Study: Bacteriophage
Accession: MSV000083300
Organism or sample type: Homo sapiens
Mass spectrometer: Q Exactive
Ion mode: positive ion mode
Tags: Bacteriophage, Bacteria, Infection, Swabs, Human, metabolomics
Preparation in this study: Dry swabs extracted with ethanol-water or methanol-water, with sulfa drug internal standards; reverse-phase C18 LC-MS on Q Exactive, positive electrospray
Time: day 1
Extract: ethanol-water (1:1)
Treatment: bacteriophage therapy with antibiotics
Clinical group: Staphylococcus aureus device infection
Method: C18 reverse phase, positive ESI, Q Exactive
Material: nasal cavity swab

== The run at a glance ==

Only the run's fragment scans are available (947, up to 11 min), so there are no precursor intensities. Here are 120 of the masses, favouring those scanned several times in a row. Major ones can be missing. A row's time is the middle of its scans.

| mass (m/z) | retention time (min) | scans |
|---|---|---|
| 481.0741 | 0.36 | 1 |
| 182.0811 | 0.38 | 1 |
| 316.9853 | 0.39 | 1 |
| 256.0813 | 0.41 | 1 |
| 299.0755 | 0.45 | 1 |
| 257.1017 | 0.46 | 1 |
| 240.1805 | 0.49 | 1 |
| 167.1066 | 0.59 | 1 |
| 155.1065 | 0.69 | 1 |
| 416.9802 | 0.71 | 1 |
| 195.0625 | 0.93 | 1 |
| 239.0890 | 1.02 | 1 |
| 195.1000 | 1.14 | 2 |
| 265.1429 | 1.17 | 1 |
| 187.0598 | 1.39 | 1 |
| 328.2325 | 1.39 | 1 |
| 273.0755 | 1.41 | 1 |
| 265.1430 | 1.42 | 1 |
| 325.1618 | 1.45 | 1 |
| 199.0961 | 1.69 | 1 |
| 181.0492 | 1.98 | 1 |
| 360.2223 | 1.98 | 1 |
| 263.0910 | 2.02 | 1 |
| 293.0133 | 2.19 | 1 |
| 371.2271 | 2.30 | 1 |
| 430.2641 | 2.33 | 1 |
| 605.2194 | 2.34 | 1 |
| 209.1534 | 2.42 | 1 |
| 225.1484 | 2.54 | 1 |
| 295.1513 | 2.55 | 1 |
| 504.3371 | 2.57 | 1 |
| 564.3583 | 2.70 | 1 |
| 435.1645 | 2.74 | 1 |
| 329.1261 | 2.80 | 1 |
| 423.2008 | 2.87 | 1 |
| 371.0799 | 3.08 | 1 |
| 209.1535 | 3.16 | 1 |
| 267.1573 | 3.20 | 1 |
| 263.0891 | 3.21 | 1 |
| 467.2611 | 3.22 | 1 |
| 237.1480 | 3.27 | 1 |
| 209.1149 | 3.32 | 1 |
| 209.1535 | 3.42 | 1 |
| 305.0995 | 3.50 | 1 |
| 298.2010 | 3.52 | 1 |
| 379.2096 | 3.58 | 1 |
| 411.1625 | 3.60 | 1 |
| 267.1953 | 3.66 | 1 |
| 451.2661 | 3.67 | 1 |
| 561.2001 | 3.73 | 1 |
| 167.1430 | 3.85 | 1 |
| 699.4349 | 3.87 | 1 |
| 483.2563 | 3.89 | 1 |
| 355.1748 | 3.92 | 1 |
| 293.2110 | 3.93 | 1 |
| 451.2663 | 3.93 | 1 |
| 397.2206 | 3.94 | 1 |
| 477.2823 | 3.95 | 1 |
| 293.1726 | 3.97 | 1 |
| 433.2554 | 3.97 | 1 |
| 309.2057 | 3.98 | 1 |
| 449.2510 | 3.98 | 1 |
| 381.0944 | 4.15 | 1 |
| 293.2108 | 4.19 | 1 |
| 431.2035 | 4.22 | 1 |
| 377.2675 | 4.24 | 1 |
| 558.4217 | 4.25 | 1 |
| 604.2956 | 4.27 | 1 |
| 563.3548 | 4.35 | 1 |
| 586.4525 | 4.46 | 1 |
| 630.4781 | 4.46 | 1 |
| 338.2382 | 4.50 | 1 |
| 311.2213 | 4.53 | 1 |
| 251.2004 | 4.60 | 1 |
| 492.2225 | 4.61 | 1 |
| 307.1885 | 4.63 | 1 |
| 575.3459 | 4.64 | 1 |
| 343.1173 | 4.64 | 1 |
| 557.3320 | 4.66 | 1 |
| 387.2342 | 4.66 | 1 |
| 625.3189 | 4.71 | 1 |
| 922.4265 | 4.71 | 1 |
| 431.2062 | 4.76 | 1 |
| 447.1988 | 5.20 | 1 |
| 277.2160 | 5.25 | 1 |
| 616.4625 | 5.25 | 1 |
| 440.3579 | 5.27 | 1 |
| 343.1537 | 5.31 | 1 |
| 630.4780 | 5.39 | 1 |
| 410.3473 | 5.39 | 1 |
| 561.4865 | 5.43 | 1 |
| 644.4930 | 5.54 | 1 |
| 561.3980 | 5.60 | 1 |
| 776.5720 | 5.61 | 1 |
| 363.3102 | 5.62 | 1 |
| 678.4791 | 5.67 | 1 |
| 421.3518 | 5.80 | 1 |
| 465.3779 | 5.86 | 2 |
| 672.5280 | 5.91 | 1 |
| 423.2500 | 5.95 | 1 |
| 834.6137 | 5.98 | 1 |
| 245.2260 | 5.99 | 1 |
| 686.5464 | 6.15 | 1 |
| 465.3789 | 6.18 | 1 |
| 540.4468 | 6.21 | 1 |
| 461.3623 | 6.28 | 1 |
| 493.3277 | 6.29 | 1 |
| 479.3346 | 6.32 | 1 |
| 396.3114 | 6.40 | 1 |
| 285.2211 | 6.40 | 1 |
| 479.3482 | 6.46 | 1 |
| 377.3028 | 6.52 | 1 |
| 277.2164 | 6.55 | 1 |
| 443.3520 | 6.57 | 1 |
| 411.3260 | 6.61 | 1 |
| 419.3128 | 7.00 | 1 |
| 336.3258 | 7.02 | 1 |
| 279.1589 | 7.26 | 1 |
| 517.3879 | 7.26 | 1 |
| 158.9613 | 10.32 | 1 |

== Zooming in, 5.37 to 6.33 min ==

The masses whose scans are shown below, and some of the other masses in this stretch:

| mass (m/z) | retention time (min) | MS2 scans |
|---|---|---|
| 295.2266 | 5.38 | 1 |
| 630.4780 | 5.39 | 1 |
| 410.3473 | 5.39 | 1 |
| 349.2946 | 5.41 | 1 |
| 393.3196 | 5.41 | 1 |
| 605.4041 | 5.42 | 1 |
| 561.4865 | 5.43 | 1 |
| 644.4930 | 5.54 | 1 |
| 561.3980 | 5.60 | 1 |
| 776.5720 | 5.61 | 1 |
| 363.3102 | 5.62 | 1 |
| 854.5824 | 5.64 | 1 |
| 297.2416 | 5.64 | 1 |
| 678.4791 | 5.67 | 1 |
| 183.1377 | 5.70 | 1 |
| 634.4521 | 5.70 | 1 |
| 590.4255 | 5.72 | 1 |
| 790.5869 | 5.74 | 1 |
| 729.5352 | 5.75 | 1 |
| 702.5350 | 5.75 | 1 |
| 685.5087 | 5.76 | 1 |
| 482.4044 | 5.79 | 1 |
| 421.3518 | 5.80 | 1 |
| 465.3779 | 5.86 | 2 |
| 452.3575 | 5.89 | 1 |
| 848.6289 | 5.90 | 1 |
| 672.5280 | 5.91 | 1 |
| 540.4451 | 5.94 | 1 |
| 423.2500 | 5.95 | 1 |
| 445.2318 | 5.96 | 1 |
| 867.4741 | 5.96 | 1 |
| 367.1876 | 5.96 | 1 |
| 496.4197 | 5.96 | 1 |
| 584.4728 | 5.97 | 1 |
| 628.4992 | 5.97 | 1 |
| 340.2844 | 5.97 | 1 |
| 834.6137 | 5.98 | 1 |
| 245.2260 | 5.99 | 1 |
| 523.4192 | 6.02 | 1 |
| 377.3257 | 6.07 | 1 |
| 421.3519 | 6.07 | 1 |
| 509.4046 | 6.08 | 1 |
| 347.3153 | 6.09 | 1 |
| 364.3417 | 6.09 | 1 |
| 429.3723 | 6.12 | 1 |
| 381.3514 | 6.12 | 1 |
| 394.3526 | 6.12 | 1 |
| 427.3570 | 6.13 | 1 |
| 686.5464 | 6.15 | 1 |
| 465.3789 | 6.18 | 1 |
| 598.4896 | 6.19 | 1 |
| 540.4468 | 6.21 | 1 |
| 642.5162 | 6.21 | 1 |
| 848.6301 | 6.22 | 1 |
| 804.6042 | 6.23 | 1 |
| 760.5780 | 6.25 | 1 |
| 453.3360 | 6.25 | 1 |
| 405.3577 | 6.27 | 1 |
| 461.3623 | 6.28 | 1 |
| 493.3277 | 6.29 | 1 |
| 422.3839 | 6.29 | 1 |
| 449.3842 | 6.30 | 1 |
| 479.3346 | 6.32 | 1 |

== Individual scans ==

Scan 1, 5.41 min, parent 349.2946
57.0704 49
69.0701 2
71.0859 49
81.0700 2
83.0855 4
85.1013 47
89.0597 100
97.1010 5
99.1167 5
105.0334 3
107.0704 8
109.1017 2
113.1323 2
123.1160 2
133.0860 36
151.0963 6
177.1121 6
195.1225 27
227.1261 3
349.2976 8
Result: [M+H]+ of C19H40O5; probably 2-[2-[2-(2-undecoxyethoxy)ethoxy]ethoxy]ethanol, CCCCCCCCCCCOCCOCCOCCOCCO or a near isomer. Confidence 0.72. Class: Organooxygen compounds.
Peaks:
  m/z 349.2976 precursor
  m/z 195.1225 C8H19O5+ (C11H22 lost)
  m/z 151.0963 C6H15O4+ (C13H26O lost)
  m/z 107.0704 C4H11O3+
  m/z 99.1167 C7H15+
  m/z 97.1010 C7H13+
  m/z 85.1013 C6H13+
  m/z 83.0855 C6H11+
  m/z 71.0859 C5H11+
  m/z 57.0704 C4H9+

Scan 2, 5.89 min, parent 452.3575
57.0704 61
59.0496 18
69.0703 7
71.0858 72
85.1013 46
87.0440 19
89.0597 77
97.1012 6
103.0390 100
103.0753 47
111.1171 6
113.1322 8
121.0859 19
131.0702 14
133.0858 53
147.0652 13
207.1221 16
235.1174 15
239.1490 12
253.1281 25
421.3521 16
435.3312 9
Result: Ion C23H50NO7+, likely [M+NH4]+ of C23H46O7; structure open. Confidence 0.97. Class: Carboxylic acids and derivatives.
Peaks:
  m/z 435.3312 C23H47O7+ (NH3 lost)
  m/z 253.1281 C10H21O7+ (C13H29N lost)
  m/z 239.1490 C10H23O6+
  m/z 235.1174 C10H19O6+
  m/z 207.1221 C9H19O5+
  m/z 147.0652 C6H11O4+
  m/z 133.0858 C6H13O3+
  m/z 131.0702 C6H11O3+
  m/z 121.0859 C5H13O3+
  m/z 113.1322 C8H17+
  m/z 111.1171 C8H15+
  m/z 103.0753 C5H11O2+
  m/z 103.0390 C4H7O3+
  m/z 97.1012 C7H13+
  m/z 89.0597 C4H9O2+
  m/z 87.0440 C4H7O2+
  m/z 85.1013 C6H13+
  m/z 71.0858 C5H11+
  m/z 69.0703 C5H9+
  m/z 59.0496 C3H7O+
  m/z 57.0704 C4H9+

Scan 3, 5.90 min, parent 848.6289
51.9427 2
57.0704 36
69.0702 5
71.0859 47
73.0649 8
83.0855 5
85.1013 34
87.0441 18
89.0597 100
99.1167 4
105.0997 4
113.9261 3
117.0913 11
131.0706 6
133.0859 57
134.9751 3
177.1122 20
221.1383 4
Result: Ion C42H90NO15+, likely [M+NH4]+ of C42H86O15; structure open. Confidence 0.96. Class: Organooxygen compounds.
Peaks:
  m/z 177.1122 C8H17O4+
  m/z 133.0859 C6H13O3+
  m/z 131.0706 C6H11O3+
  m/z 117.0913 C6H13O2+
  m/z 99.1167 C7H15+
  m/z 89.0597 C4H9O2+
  m/z 87.0441 C4H7O2+
  m/z 85.1013 C6H13+
  m/z 83.0855 C6H11+
  m/z 73.0649 C4H9O+
  m/z 71.0859 C5H11+
  m/z 69.0702 C5H9+
  m/z 57.0704 C4H9+

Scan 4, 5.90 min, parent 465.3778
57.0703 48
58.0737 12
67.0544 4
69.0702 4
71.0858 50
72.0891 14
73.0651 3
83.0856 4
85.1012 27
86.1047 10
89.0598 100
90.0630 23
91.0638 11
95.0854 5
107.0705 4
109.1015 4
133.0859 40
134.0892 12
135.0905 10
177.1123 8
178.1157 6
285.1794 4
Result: Ion C25H53O7+, likely [M+H]+ of C25H52O7; structure open. Confidence 0.94. Class: Organooxygen compounds.
Peaks:
  m/z 109.1015 C8H13+
  m/z 107.0705 C4H11O3+
  m/z 95.0854 C7H11+
  m/z 85.1012 C6H13+
  m/z 83.0856 C6H11+
  m/z 71.0858 C5H11+
  m/z 69.0702 C5H9+
  m/z 57.0703 C4H9+

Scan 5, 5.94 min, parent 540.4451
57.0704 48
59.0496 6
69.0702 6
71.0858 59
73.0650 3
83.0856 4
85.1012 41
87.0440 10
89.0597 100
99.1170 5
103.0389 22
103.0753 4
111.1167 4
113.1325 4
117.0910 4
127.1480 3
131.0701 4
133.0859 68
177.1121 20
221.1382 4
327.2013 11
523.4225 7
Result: Ion C28H62NO8+, likely [M+NH4]+ of C28H58O8; structure open. Confidence 0.99. Class: Organooxygen compounds.
Peaks:
  m/z 327.2013 C14H31O8+
  m/z 131.0701 C6H11O3+
  m/z 103.0753 C5H11O2+
  m/z 103.0389 C4H7O3+
  m/z 99.1170 C7H15+
  m/z 87.0440 C4H7O2+
  m/z 85.1012 C6H13+
  m/z 71.0858 C5H11+
  m/z 69.0702 C5H9+
  m/z 59.0496 C3H7O+
  m/z 57.0704 C4H9+
Candidates for C28H58O8 [M+NH4]+, with the chance of each:
  CCCCCCCCCCCCCCOCCOCCOCCOCCOCCOCCOCCO (0.48)
  something else (0.52)

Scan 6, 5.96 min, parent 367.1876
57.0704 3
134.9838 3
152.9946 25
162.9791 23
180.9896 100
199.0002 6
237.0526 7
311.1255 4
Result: Ion C16H32O7P+, likely [M+H]+ of C16H31O7P; structure open. Confidence 0.94. Class: Organic phosphonic acids and derivatives.
Peaks:
  m/z 237.0526 C8H14O6P+ (C8H18O lost)
  m/z 199.0002 C4H8O7P+ (C12H24 lost)
  m/z 180.9896 C4H6O6P+ (C12H26O lost)
  m/z 162.9791 C4H4O5P+
  m/z 152.9946 C3H6O5P+
Candidates for C16H31O7P [M+H]+, with the chance of each:
  CCCCOC(=O)CC(C(=O)O)P(=O)(OCCCC)OCCCC (in silico) (0.07)
  CCCCOC(=O)CC(C(=O)OCCCC)P(=O)(OCC)OCC (in silico) (0.05)
  something else (0.88)

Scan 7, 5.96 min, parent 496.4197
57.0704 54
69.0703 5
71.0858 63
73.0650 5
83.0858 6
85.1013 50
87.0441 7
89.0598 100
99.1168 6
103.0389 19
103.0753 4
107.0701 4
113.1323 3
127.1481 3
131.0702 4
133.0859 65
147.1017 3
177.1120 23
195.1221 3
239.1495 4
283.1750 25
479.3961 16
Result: Ion C26H58NO7+, likely [M+NH4]+ of C26H54O7; structure open. Confidence 0.99. Class: Organooxygen compounds.
Peaks:
  m/z 283.1750 C12H27O7+
  m/z 239.1495 C10H23O6+
  m/z 131.0702 C6H11O3+
  m/z 107.0701 C4H11O3+
  m/z 103.0753 C5H11O2+
  m/z 103.0389 C4H7O3+
  m/z 99.1168 C7H15+
  m/z 87.0441 C4H7O2+
  m/z 85.1013 C6H13+
  m/z 83.0858 C6H11+
  m/z 73.0650 C4H9O+
  m/z 71.0858 C5H11+
  m/z 69.0703 C5H9+
  m/z 57.0704 C4H9+
Candidates for C26H54O7 [M+NH4]+, with the chance of each:
  3,6,9,12,15,18-Hexaoxadotriacontan-1-ol, CCCCCCCCCCCCCCOCCOCCOCCOCCOCCOCCO (0.48)
  something else (0.52)

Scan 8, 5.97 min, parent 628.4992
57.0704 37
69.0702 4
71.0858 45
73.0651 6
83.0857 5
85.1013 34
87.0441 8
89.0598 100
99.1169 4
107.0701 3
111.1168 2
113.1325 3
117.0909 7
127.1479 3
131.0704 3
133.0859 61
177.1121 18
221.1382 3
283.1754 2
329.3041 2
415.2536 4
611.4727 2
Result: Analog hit: Polidocanol | CCCCCCCCCCCCOCCOCCOCCOCCOCCOCCOCCOCCOCCO | [M+NH4]+ | delta +28.0313 | +C2H4. Ion C32H70NO10+, neutral C32H66O10. Most simply C2H4 more (chain two carbons longer, or two methyls), position undetermined.
Peaks:
  m/z 611.4727 C32H67O10+ (NH3 lost)
  m/z 415.2536 C18H39O10+
  m/z 329.3041 C20H41O3+
  m/z 283.1754 C12H27O7+
  m/z 221.1382 C10H21O5+
  m/z 177.1121 C8H17O4+
  m/z 133.0859 C6H13O3+
  m/z 131.0704 C6H11O3+
  m/z 127.1479 C9H19+
  m/z 117.0909 C6H13O2+
  m/z 113.1325 C8H17+
  m/z 111.1168 C8H15+
  m/z 107.0701 C4H11O3+
  m/z 99.1169 C7H15+
  m/z 89.0598 C4H9O2+
  m/z 87.0441 C4H7O2+
  m/z 85.1013 C6H13+
  m/z 83.0857 C6H11+
  m/z 73.0651 C4H9O+
  m/z 71.0858 C5H11+
  m/z 69.0702 C5H9+
  m/z 57.0704 C4H9+

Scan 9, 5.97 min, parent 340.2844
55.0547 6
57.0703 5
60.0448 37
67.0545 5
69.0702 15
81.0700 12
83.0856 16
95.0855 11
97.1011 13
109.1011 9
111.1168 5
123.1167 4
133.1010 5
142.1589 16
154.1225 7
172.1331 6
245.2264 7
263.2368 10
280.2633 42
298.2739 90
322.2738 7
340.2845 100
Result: Ion C20H38NO3+, likely [M+H]+ of C20H37NO3; structure open. Confidence 0.80. Class: Fatty Acyls.
Peaks:
  m/z 340.2845 precursor
  m/z 322.2738 C20H36NO2+ (H2O lost)
  m/z 298.2739 C18H36NO2+ (C2H2O lost)
  m/z 280.2633 C18H34NO+ (C2H4O2 lost)
  m/z 263.2368 C18H31O+ (C2H7NO2 lost)
  m/z 245.2264 C18H29+
  m/z 172.1331 C9H18NO2+ (C11H20O lost)
  m/z 154.1225 C9H16NO+ (C11H22O2 lost)
  m/z 142.1589 C9H20N+ (C11H18O3 lost)
  m/z 133.1010 C10H13+
  m/z 123.1167 C9H15+
  m/z 111.1168 C8H15+
  m/z 109.1011 C8H13+
  m/z 97.1011 C7H13+
  m/z 95.0855 C7H11+
  m/z 83.0856 C6H11+
  m/z 81.0700 C6H9+
  m/z 69.0702 C5H9+
  m/z 67.0545 C5H7+
  m/z 60.0448 C2H6NO+
  m/z 57.0703 C4H9+
  m/z 55.0547 C4H7+

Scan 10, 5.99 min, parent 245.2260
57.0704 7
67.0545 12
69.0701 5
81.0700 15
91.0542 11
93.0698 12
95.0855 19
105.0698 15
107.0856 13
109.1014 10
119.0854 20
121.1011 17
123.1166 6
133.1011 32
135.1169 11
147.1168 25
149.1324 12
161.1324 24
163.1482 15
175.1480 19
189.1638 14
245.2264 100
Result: Ion formula C18H29+; adduct and structure open. Confidence 1.00.
Peaks:
  m/z 245.2264 precursor
  m/z 189.1638 C14H21+ (C4H8 lost)
  m/z 175.1480 C13H19+ (C5H10 lost)
  m/z 163.1482 C12H19+ (C6H10 lost)
  m/z 161.1324 C12H17+ (C6H12 lost)
  m/z 149.1324 C11H17+ (C7H12 lost)
  m/z 147.1168 C11H15+ (C7H14 lost)
  m/z 135.1169 C10H15+ (C8H14 lost)
  m/z 133.1011 C10H13+ (C8H16 lost)
  m/z 123.1166 C9H15+ (C9H14 lost)
  m/z 121.1011 C9H13+ (C9H16 lost)
  m/z 119.0854 C9H11+ (C9H18 lost)
  m/z 109.1014 C8H13+ (C10H16 lost)
  m/z 107.0856 C8H11+ (C10H18 lost)
  m/z 105.0698 C8H9+ (C10H20 lost)
  m/z 95.0855 C7H11+ (C11H18 lost)
  m/z 93.0698 C7H9+ (C11H20 lost)
  m/z 91.0542 C7H7+ (C11H22 lost)
  m/z 81.0700 C6H9+ (C12H20 lost)
  m/z 69.0701 C5H9+ (C13H20 lost)
  m/z 67.0545 C5H7+ (C13H22 lost)
  m/z 57.0704 C4H9+ (C14H20 lost)

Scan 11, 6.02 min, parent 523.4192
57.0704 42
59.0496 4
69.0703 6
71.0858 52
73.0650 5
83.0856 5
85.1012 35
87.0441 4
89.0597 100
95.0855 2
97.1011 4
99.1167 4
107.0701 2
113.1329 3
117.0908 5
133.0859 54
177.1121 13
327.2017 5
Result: Appears at about the same time as scan 5, and together they fit one molecule, C28H58O8, as [M+NH4]+ there and [M+H]+ here. That would make the ion C28H59O8+.
Peaks:
  m/z 327.2017 C14H31O8+ (C14H28 lost)
  m/z 117.0908 C6H13O2+
  m/z 99.1167 C7H15+
  m/z 97.1011 C7H13+
  m/z 87.0441 C4H7O2+
  m/z 85.1012 C6H13+
  m/z 83.0856 C6H11+
  m/z 73.0650 C4H9O+
  m/z 71.0858 C5H11+
  m/z 69.0703 C5H9+
  m/z 59.0496 C3H7O+
  m/z 57.0704 C4H9+
Candidates for C28H58O8 [M+H]+, with the chance of each:
  CCCCCCCCCCCCCCOCCOCCOCCOCCOCCOCCOCCO (0.48)
  CCCCCCCCCCCC(C)COCCOCCOCCOCCOCCOCCOCCO (in silico) (0.03)
  something else (0.49)

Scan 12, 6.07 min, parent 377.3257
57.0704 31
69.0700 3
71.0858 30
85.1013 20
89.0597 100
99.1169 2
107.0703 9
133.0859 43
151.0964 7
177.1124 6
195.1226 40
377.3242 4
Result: Ion formula C21H45O5+; adduct and structure open. Confidence 1.00. Class: Organooxygen compounds.
Peaks:
  m/z 377.3242 precursor
  m/z 195.1226 C8H19O5+ (C13H26 lost)
  m/z 151.0964 C6H15O4+
  m/z 107.0703 C4H11O3+
  m/z 85.1013 C6H13+
  m/z 71.0858 C5H11+
  m/z 57.0704 C4H9+

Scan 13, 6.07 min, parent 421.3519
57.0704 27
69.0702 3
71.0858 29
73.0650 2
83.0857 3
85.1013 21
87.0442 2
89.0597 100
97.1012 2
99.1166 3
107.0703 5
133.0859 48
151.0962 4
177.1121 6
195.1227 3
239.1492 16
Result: Ion C23H49O6+, likely [M+H]+ of C23H48O6; structure open. Confidence 0.98. Class: Organooxygen compounds.
Peaks:
  m/z 239.1492 C10H23O6+ (C13H26 lost)
  m/z 151.0962 C6H15O4+
  m/z 107.0703 C4H11O3+
  m/z 85.1013 C6H13+
  m/z 71.0858 C5H11+
  m/z 57.0704 C4H9+
Candidates for C23H48O6 [M+H]+, with the chance of each:
  2-[2-[2-[2-(2-tridecoxyethoxy)ethoxy]ethoxy]ethoxy]ethanol, CCCCCCCCCCCCCOCCOCCOCCOCCOCCO (0.48)
  something else (0.52)

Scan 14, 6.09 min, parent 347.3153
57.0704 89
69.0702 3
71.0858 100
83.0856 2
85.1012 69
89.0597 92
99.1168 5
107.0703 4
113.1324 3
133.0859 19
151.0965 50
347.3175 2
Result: Ion formula C20H43O4+; adduct and structure open. Confidence 1.00. Class: Organooxygen compounds.
Peaks:
  m/z 347.3175 precursor
  m/z 151.0965 C6H15O4+ (C14H28 lost)
  m/z 107.0703 C4H11O3+
  m/z 99.1168 C7H15+
  m/z 85.1012 C6H13+
  m/z 71.0858 C5H11+
  m/z 57.0704 C4H9+

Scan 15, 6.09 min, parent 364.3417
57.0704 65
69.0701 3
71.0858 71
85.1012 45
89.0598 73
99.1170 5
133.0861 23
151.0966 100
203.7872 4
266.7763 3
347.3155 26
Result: Ion C20H46NO4+, likely [M+NH4]+ of C20H42O4; structure open. Confidence 0.97. Class: Organooxygen compounds.
Peaks:
  m/z 347.3155 C20H43O4+ (NH3 lost)
  m/z 151.0966 C6H15O4+
  m/z 99.1170 C7H15+
  m/z 85.1012 C6H13+
  m/z 71.0858 C5H11+
  m/z 57.0704 C4H9+
Candidates for C20H42O4 [M+NH4]+, with the chance of each:
  2-[2-(2-tetradecoxyethoxy)ethoxy]ethanol, CCCCCCCCCCCCCCOCCOCCOCCO (0.44)
  something else (0.56)

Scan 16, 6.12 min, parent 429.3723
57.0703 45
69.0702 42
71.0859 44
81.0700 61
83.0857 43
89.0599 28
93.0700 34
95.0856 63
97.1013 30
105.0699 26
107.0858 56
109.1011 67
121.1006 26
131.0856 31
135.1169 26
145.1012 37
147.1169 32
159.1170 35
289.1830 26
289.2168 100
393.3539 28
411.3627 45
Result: Ion formula probably C29H49O2+. Confidence 0.70.
Peaks:
  m/z 411.3627 C29H47O+ (H2O lost)
  m/z 289.2168 C19H29O2+ (C10H20 lost)
  m/z 159.1170 C12H15+
  m/z 147.1169 C11H15+
  m/z 145.1012 C11H13+
  m/z 135.1169 C10H15+
  m/z 131.0856 C10H11+
  m/z 121.1006 C9H13+
  m/z 109.1011 C8H13+
  m/z 107.0858 C8H11+
  m/z 105.0699 C8H9+
  m/z 97.1013 C7H13+
  m/z 95.0856 C7H11+
  m/z 93.0700 C7H9+
  m/z 83.0857 C6H11+
  m/z 81.0700 C6H9+
  m/z 71.0859 C5H11+
  m/z 69.0702 C5H9+
  m/z 57.0703 C4H9+
Candidates for C29H48O2 [M+H]+, with the chance of each:
  CCC(CCC(C)C1CCC2C3C(=O)C=C4CC(O)CCC4(C)C3CCC12C)C(C)C (0.06)
  1alpha-Hydroxyvitamin D5, C=C1C(=CC=C2CCCC3(C)C2CCC3C(C)CCC(CC)C(C)C)CC(O)CC1O (0.04)
  CCC(C=CC(C)C1CCC2C3CC=C4CC(O)CC(O)C4(C)C3CCC12C)C(C)C (0.04)
  something else (0.86)

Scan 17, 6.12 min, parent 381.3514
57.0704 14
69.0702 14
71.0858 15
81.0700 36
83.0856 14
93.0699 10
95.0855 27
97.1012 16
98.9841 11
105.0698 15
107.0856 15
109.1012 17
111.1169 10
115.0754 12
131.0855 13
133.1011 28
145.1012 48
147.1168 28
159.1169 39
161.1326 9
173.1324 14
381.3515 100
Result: Ion formula C28H45+; adduct and structure open. Confidence 0.97. Class: Steroids and steroid derivatives.
Peaks:
  m/z 381.3515 precursor
  m/z 173.1324 C13H17+
  m/z 161.1326 C12H17+
  m/z 159.1169 C12H15+
  m/z 147.1168 C11H15+
  m/z 145.1012 C11H13+
  m/z 133.1011 C10H13+
  m/z 131.0855 C10H11+
  m/z 111.1169 C8H15+
  m/z 109.1012 C8H13+
  m/z 107.0856 C8H11+
  m/z 105.0698 C8H9+
  m/z 97.1012 C7H13+
  m/z 95.0855 C7H11+
  m/z 93.0699 C7H9+
  m/z 83.0856 C6H11+
  m/z 81.0700 C6H9+
  m/z 71.0858 C5H11+
  m/z 69.0702 C5H9+
  m/z 57.0704 C4H9+

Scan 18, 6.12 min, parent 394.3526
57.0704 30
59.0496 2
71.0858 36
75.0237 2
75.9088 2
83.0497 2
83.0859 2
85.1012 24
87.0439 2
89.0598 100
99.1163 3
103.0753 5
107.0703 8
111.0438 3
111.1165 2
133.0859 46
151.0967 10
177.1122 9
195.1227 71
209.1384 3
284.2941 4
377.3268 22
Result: Ion C21H48NO5+, likely [M+NH4]+ of C21H44O5; structure open. Confidence 0.99. Class: Organooxygen compounds.
Peaks:
  m/z 377.3268 C21H45O5+ (NH3 lost)
  m/z 195.1227 C8H19O5+ (C13H29N lost)
  m/z 151.0967 C6H15O4+
  m/z 107.0703 C4H11O3+
  m/z 103.0753 C5H11O2+
  m/z 85.1012 C6H13+
  m/z 71.0858 C5H11+
  m/z 57.0704 C4H9+

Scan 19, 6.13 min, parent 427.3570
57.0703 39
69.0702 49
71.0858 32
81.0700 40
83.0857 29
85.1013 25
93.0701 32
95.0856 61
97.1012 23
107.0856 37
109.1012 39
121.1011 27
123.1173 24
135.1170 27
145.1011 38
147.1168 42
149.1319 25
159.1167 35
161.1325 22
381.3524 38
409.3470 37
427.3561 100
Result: Ion formula C29H47O2+; adduct and structure open. Confidence 0.97.
Peaks:
  m/z 427.3561 precursor
  m/z 409.3470 C29H45O+ (H2O lost)
  m/z 381.3524 C28H45+ (CH2O2 lost)
  m/z 161.1325 C12H17+
  m/z 159.1167 C12H15+
  m/z 149.1319 C11H17+
  m/z 147.1168 C11H15+
  m/z 145.1011 C11H13+
  m/z 135.1170 C10H15+
  m/z 123.1173 C9H15+
  m/z 121.1011 C9H13+
  m/z 109.1012 C8H13+
  m/z 107.0856 C8H11+
  m/z 97.1012 C7H13+
  m/z 95.0856 C7H11+
  m/z 93.0701 C7H9+
  m/z 85.1013 C6H13+
  m/z 83.0857 C6H11+
  m/z 81.0700 C6H9+
  m/z 71.0858 C5H11+
  m/z 69.0702 C5H9+
  m/z 57.0703 C4H9+

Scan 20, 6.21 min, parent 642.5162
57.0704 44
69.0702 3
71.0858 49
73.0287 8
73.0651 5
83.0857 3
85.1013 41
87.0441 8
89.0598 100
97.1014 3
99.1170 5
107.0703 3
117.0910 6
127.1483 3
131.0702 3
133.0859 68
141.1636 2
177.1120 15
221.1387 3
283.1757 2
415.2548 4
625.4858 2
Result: Level 3: related to the [M+NH4]+ ion of Polidocanol, CCCCCCCCCCCCOCCOCCOCCOCCOCCOCCOCCOCCOCCO, with +C3H6 (+42.0470 Da). Likely C33H68O10, observed as [M+NH4]+. Suggests C3H6 more (longer chain). Treat the relationship as a lead only.
Peaks:
  m/z 415.2548 C18H39O10+
  m/z 283.1757 C12H27O7+
  m/z 221.1387 C10H21O5+
  m/z 177.1120 C8H17O4+
  m/z 141.1636 C10H21+
  m/z 133.0859 C6H13O3+
  m/z 131.0702 C6H11O3+
  m/z 127.1483 C9H19+
  m/z 117.0910 C6H13O2+
  m/z 107.0703 C4H11O3+
  m/z 99.1170 C7H15+
  m/z 97.1014 C7H13+
  m/z 89.0598 C4H9O2+
  m/z 87.0441 C4H7O2+
  m/z 85.1013 C6H13+
  m/z 83.0857 C6H11+
  m/z 73.0651 C4H9O+
  m/z 71.0858 C5H11+
  m/z 69.0702 C5H9+
  m/z 57.0704 C4H9+

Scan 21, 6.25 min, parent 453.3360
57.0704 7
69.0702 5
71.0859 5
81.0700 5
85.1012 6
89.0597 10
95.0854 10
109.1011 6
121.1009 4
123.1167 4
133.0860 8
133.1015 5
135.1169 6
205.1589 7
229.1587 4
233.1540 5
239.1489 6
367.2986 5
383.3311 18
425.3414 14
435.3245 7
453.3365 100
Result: Ion formula C30H45O3+; adduct and structure open. Confidence 1.00.
Peaks:
  m/z 453.3365 precursor
  m/z 435.3245 C30H43O2+ (H2O lost)
  m/z 425.3414 C29H45O2+ (CO lost)
  m/z 383.3311 C27H43O+ (C3H2O2 lost)
  m/z 367.2986 C26H39O+ (C4H6O2 lost)
  m/z 233.1540 C15H21O2+
  m/z 229.1587 C16H21O+
  m/z 205.1589 C14H21O+
  m/z 135.1169 C10H15+
  m/z 133.1015 C10H13+
  m/z 123.1167 C9H15+
  m/z 121.1009 C9H13+
  m/z 109.1011 C8H13+
  m/z 95.0854 C7H11+
  m/z 85.1012 C6H13+
  m/z 81.0700 C6H9+
  m/z 71.0859 C5H11+
  m/z 69.0702 C5H9+
  m/z 57.0704 C4H9+

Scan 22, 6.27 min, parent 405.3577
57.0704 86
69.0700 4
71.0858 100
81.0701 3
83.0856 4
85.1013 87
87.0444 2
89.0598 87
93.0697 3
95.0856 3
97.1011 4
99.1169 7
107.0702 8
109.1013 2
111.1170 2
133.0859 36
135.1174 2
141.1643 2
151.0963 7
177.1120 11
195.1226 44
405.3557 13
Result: Ion C23H49O5+, likely [M+H]+ of C23H48O5; structure open. Confidence 0.98. Class: Organooxygen compounds.
Peaks:
  m/z 405.3557 precursor
  m/z 195.1226 C8H19O5+
  m/z 151.0963 C6H15O4+
  m/z 107.0702 C4H11O3+
  m/z 99.1169 C7H15+
  m/z 97.1011 C7H13+
  m/z 85.1013 C6H13+
  m/z 83.0856 C6H11+
  m/z 71.0858 C5H11+
  m/z 69.0700 C5H9+
  m/z 57.0704 C4H9+

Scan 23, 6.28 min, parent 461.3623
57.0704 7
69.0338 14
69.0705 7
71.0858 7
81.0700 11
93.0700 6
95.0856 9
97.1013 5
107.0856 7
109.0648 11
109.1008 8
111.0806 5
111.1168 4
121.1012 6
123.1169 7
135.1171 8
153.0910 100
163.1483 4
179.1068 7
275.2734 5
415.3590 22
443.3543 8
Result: Ion formula C29H49O4+; adduct and structure open. Confidence 0.99.
Peaks:
  m/z 275.2734 C20H35+ (C9H14O4 lost)
  m/z 179.1068 C11H15O2+
  m/z 163.1483 C12H19+
  m/z 153.0910 C9H13O2+
  m/z 135.1171 C10H15+
  m/z 123.1169 C9H15+
  m/z 121.1012 C9H13+
  m/z 111.1168 C8H15+
  m/z 111.0806 C7H11O+
  m/z 109.1008 C8H13+
  m/z 109.0648 C7H9O+
  m/z 107.0856 C8H11+
  m/z 97.1013 C7H13+
  m/z 95.0856 C7H11+
  m/z 93.0700 C7H9+
  m/z 81.0700 C6H9+
  m/z 71.0858 C5H11+
  m/z 69.0705 C5H9+
  m/z 69.0338 C4H5O+
  m/z 57.0704 C4H9+

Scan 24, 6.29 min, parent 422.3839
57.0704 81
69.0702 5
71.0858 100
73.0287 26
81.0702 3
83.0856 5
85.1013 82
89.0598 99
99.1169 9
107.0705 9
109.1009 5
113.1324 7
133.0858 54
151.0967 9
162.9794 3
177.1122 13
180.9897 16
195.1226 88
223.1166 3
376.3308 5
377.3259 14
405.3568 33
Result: Elutes with scan 22, and the two masses fit one molecule, C23H48O5, as [M+H]+ there and [M+NH4]+ here. [M+NH4]+ of C23H48O5; a weak lead is 2-[2-[2-(2-pentadecoxyethoxy)ethoxy]ethoxy]ethanol, CCCCCCCCCCCCCCCOCCOCCOCCOCCO or something close to it. Confidence 0.69. Class: Organooxygen compounds.
Peaks:
  m/z 405.3568 C23H49O5+ (NH3 lost)
  m/z 377.3259 C21H45O5+ (C2H7N lost)
  m/z 195.1226 C8H19O5+
  m/z 151.0967 C6H15O4+
  m/z 113.1324 C8H17+
  m/z 109.1009 C8H13+
  m/z 107.0705 C4H11O3+
  m/z 99.1169 C7H15+
  m/z 85.1013 C6H13+
  m/z 83.0856 C6H11+
  m/z 73.0287 C3H5O2+
  m/z 71.0858 C5H11+
  m/z 69.0702 C5H9+
  m/z 57.0704 C4H9+

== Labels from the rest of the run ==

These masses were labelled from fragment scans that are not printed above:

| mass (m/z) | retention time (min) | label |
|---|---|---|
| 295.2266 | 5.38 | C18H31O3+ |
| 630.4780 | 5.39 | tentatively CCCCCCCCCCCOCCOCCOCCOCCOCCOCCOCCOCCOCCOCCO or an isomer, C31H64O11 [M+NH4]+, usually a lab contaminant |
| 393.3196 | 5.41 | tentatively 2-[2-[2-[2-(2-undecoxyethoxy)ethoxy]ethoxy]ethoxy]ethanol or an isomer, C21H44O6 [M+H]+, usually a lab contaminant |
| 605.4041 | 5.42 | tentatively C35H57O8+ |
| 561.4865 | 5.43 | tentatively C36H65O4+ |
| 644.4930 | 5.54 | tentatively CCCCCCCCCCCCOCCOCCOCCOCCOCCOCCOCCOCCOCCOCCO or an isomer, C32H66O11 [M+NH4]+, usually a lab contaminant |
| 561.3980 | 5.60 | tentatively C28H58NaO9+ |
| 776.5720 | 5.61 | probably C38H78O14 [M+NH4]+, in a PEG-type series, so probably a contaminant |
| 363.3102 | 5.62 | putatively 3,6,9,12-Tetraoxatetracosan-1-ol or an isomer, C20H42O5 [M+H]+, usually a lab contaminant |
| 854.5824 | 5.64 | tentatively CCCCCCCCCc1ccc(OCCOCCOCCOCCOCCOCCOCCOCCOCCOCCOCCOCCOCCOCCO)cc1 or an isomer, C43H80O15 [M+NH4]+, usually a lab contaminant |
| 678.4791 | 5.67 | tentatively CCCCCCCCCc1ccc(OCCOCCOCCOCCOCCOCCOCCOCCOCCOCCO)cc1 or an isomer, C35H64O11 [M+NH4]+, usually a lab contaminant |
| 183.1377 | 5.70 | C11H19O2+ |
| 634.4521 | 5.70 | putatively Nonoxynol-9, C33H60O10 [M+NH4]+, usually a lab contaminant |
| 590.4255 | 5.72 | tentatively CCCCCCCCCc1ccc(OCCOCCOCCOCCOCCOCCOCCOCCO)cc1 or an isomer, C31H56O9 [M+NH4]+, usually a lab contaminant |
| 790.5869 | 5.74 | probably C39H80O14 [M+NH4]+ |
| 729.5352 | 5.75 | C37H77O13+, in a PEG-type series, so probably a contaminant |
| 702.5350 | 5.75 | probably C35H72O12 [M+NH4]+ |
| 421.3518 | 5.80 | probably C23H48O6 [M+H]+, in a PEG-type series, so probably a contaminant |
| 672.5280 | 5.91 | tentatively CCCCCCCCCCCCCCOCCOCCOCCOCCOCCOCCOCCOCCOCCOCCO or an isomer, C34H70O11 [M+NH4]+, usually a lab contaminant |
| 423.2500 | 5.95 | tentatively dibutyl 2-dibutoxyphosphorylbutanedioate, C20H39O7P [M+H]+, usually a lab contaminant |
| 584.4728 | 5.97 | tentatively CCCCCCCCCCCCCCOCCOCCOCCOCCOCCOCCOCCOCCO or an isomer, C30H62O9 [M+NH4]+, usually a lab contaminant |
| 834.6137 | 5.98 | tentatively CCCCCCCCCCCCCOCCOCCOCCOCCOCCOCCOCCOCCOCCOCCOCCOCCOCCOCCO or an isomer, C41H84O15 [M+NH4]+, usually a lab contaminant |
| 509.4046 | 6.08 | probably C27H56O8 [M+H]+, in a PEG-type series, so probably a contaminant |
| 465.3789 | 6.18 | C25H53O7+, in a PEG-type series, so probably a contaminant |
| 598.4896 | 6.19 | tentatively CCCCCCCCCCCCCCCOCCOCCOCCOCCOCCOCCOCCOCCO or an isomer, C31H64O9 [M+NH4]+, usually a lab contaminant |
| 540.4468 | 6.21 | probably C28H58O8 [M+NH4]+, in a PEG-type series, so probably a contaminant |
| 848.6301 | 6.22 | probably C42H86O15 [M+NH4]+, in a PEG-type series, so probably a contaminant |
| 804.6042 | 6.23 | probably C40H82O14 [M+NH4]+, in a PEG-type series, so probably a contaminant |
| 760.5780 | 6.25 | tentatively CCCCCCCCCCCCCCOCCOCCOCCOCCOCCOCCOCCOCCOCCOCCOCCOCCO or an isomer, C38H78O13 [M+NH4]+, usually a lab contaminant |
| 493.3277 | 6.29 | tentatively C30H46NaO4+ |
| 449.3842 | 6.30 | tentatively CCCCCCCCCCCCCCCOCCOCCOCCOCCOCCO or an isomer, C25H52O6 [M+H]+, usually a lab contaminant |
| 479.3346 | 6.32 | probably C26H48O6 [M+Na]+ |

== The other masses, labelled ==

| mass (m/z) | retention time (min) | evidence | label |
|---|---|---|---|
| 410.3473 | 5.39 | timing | probably [M+NH4]+ of the molecule that gives 393.3196 (C21H44O6), usually a lab contaminant |
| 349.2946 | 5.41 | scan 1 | likely 2-[2-[2-(2-undecoxyethoxy)ethoxy]ethoxy]ethanol or an isomer, C19H40O5 [M+H]+, usually a lab contaminant |
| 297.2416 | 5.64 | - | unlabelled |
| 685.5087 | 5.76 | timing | probably [M+H]+ of the molecule that gives 702.5350 (C35H72O12) |
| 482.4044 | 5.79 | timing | probably [M+NH4]+ of the molecule that gives 465.3779 (C25H52O7), in a PEG-type series, so probably a contaminant |
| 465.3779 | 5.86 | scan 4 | probably C25H52O7 [M+H]+, in a PEG-type series, so probably a contaminant |
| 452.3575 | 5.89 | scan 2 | probably C23H46O7 [M+NH4]+ |
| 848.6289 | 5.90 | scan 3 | probably C42H86O15 [M+NH4]+, in a PEG-type series, so probably a contaminant |
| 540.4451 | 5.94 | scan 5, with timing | probably [M+NH4]+ of the molecule that gives 523.4192 (C28H58O8), in a PEG-type series, so probably a contaminant |
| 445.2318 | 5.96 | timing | probably [M+Na]+ of the molecule that gives 423.2500 (tentatively dibutyl 2-dibutoxyphosphorylbutanedioate), usually a lab contaminant |
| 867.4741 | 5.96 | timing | probably [2M+Na]+ of the molecule that gives 423.2500 (tentatively dibutyl 2-dibutoxyphosphorylbutanedioate), usually a lab contaminant |
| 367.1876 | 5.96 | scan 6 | probably C16H31O7P [M+H]+ |
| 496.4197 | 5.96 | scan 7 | probably C26H54O7 [M+NH4]+, in a PEG-type series, so probably a contaminant |
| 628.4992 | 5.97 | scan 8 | probably C32H66O10 [M+NH4]+, in a PEG-type series, so probably a contaminant |
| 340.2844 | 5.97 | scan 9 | probably C20H37NO3 [M+H]+ |
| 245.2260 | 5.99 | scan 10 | C18H29+ |
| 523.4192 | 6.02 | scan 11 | probably C28H58O8 [M+H]+, in a PEG-type series, so probably a contaminant |
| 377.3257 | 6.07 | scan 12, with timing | probably [M+H]+ of the molecule that gives 394.3526 (C21H44O5), in a PEG-type series, so probably a contaminant |
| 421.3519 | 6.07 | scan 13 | probably C23H48O6 [M+H]+, in a PEG-type series, so probably a contaminant |
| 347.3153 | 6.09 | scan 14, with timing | probably [M+H]+ of the molecule that gives 364.3417 (C20H42O4), in a PEG-type series, so probably a contaminant |
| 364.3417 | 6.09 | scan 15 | probably C20H42O4 [M+NH4]+, in a PEG-type series, so probably a contaminant |
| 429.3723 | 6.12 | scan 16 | tentatively C29H49O2+ |
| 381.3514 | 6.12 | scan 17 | C28H45+ |
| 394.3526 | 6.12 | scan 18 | probably C21H44O5 [M+NH4]+, in a PEG-type series, so probably a contaminant |
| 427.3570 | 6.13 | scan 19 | C29H47O2+ |
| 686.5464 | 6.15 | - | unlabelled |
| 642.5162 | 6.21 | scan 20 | probably C33H68O10 [M+NH4]+, in a PEG-type series, so probably a contaminant |
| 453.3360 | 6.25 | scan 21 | C30H45O3+ |
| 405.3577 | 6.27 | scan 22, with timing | probably [M+H]+ of the molecule that gives 422.3839 (C23H48O5), usually a lab contaminant |
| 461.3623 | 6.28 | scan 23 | C29H49O4+ |
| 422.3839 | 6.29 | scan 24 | tentatively 2-[2-[2-(2-pentadecoxyethoxy)ethoxy]ethoxy]ethanol or an isomer, C23H48O5 [M+NH4]+, usually a lab contaminant |

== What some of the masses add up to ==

- At 5.41 min, 2 masses probably come from one molecule, tentatively 2-[2-[2-[2-(2-undecoxyethoxy)ethoxy]ethoxy]ethoxy]ethanol or an isomer (C21H44O6), usually a lab contaminant: 393.3196 [M+H]+ and 410.3473 [M+NH4]+.
- At 5.75 min, 2 masses probably come from one molecule, C35H72O12: 702.5350 [M+NH4]+ and 685.5087 [M+H]+.
- At 5.86 min, 2 masses probably come from one molecule, C25H52O7, in a PEG-type series, so probably a contaminant: 465.3779 [M+H]+ and 482.4044 [M+NH4]+.
- At 5.95 min, 3 masses probably come from one molecule, tentatively dibutyl 2-dibutoxyphosphorylbutanedioate (C20H39O7P), usually a lab contaminant: 423.2500 [M+H]+, 445.2318 [M+Na]+ and 867.4741 [2M+Na]+.
- At 6.02 min, 2 masses probably come from one molecule, C28H58O8, in a PEG-type series, so probably a contaminant: 523.4192 [M+H]+ and 540.4451 [M+NH4]+.
- At 6.09 min, 2 masses probably come from one molecule, C20H42O4, in a PEG-type series, so probably a contaminant: 364.3417 [M+NH4]+ and 347.3153 [M+H]+.
- At 6.12 min, 2 masses probably come from one molecule, C21H44O5, in a PEG-type series, so probably a contaminant: 394.3526 [M+NH4]+ and 377.3257 [M+H]+.
- At 6.29 min, 2 masses probably come from one molecule, tentatively 2-[2-[2-(2-pentadecoxyethoxy)ethoxy]ethoxy]ethanol or an isomer (C23H48O5), usually a lab contaminant: 422.3839 [M+NH4]+ and 405.3577 [M+H]+.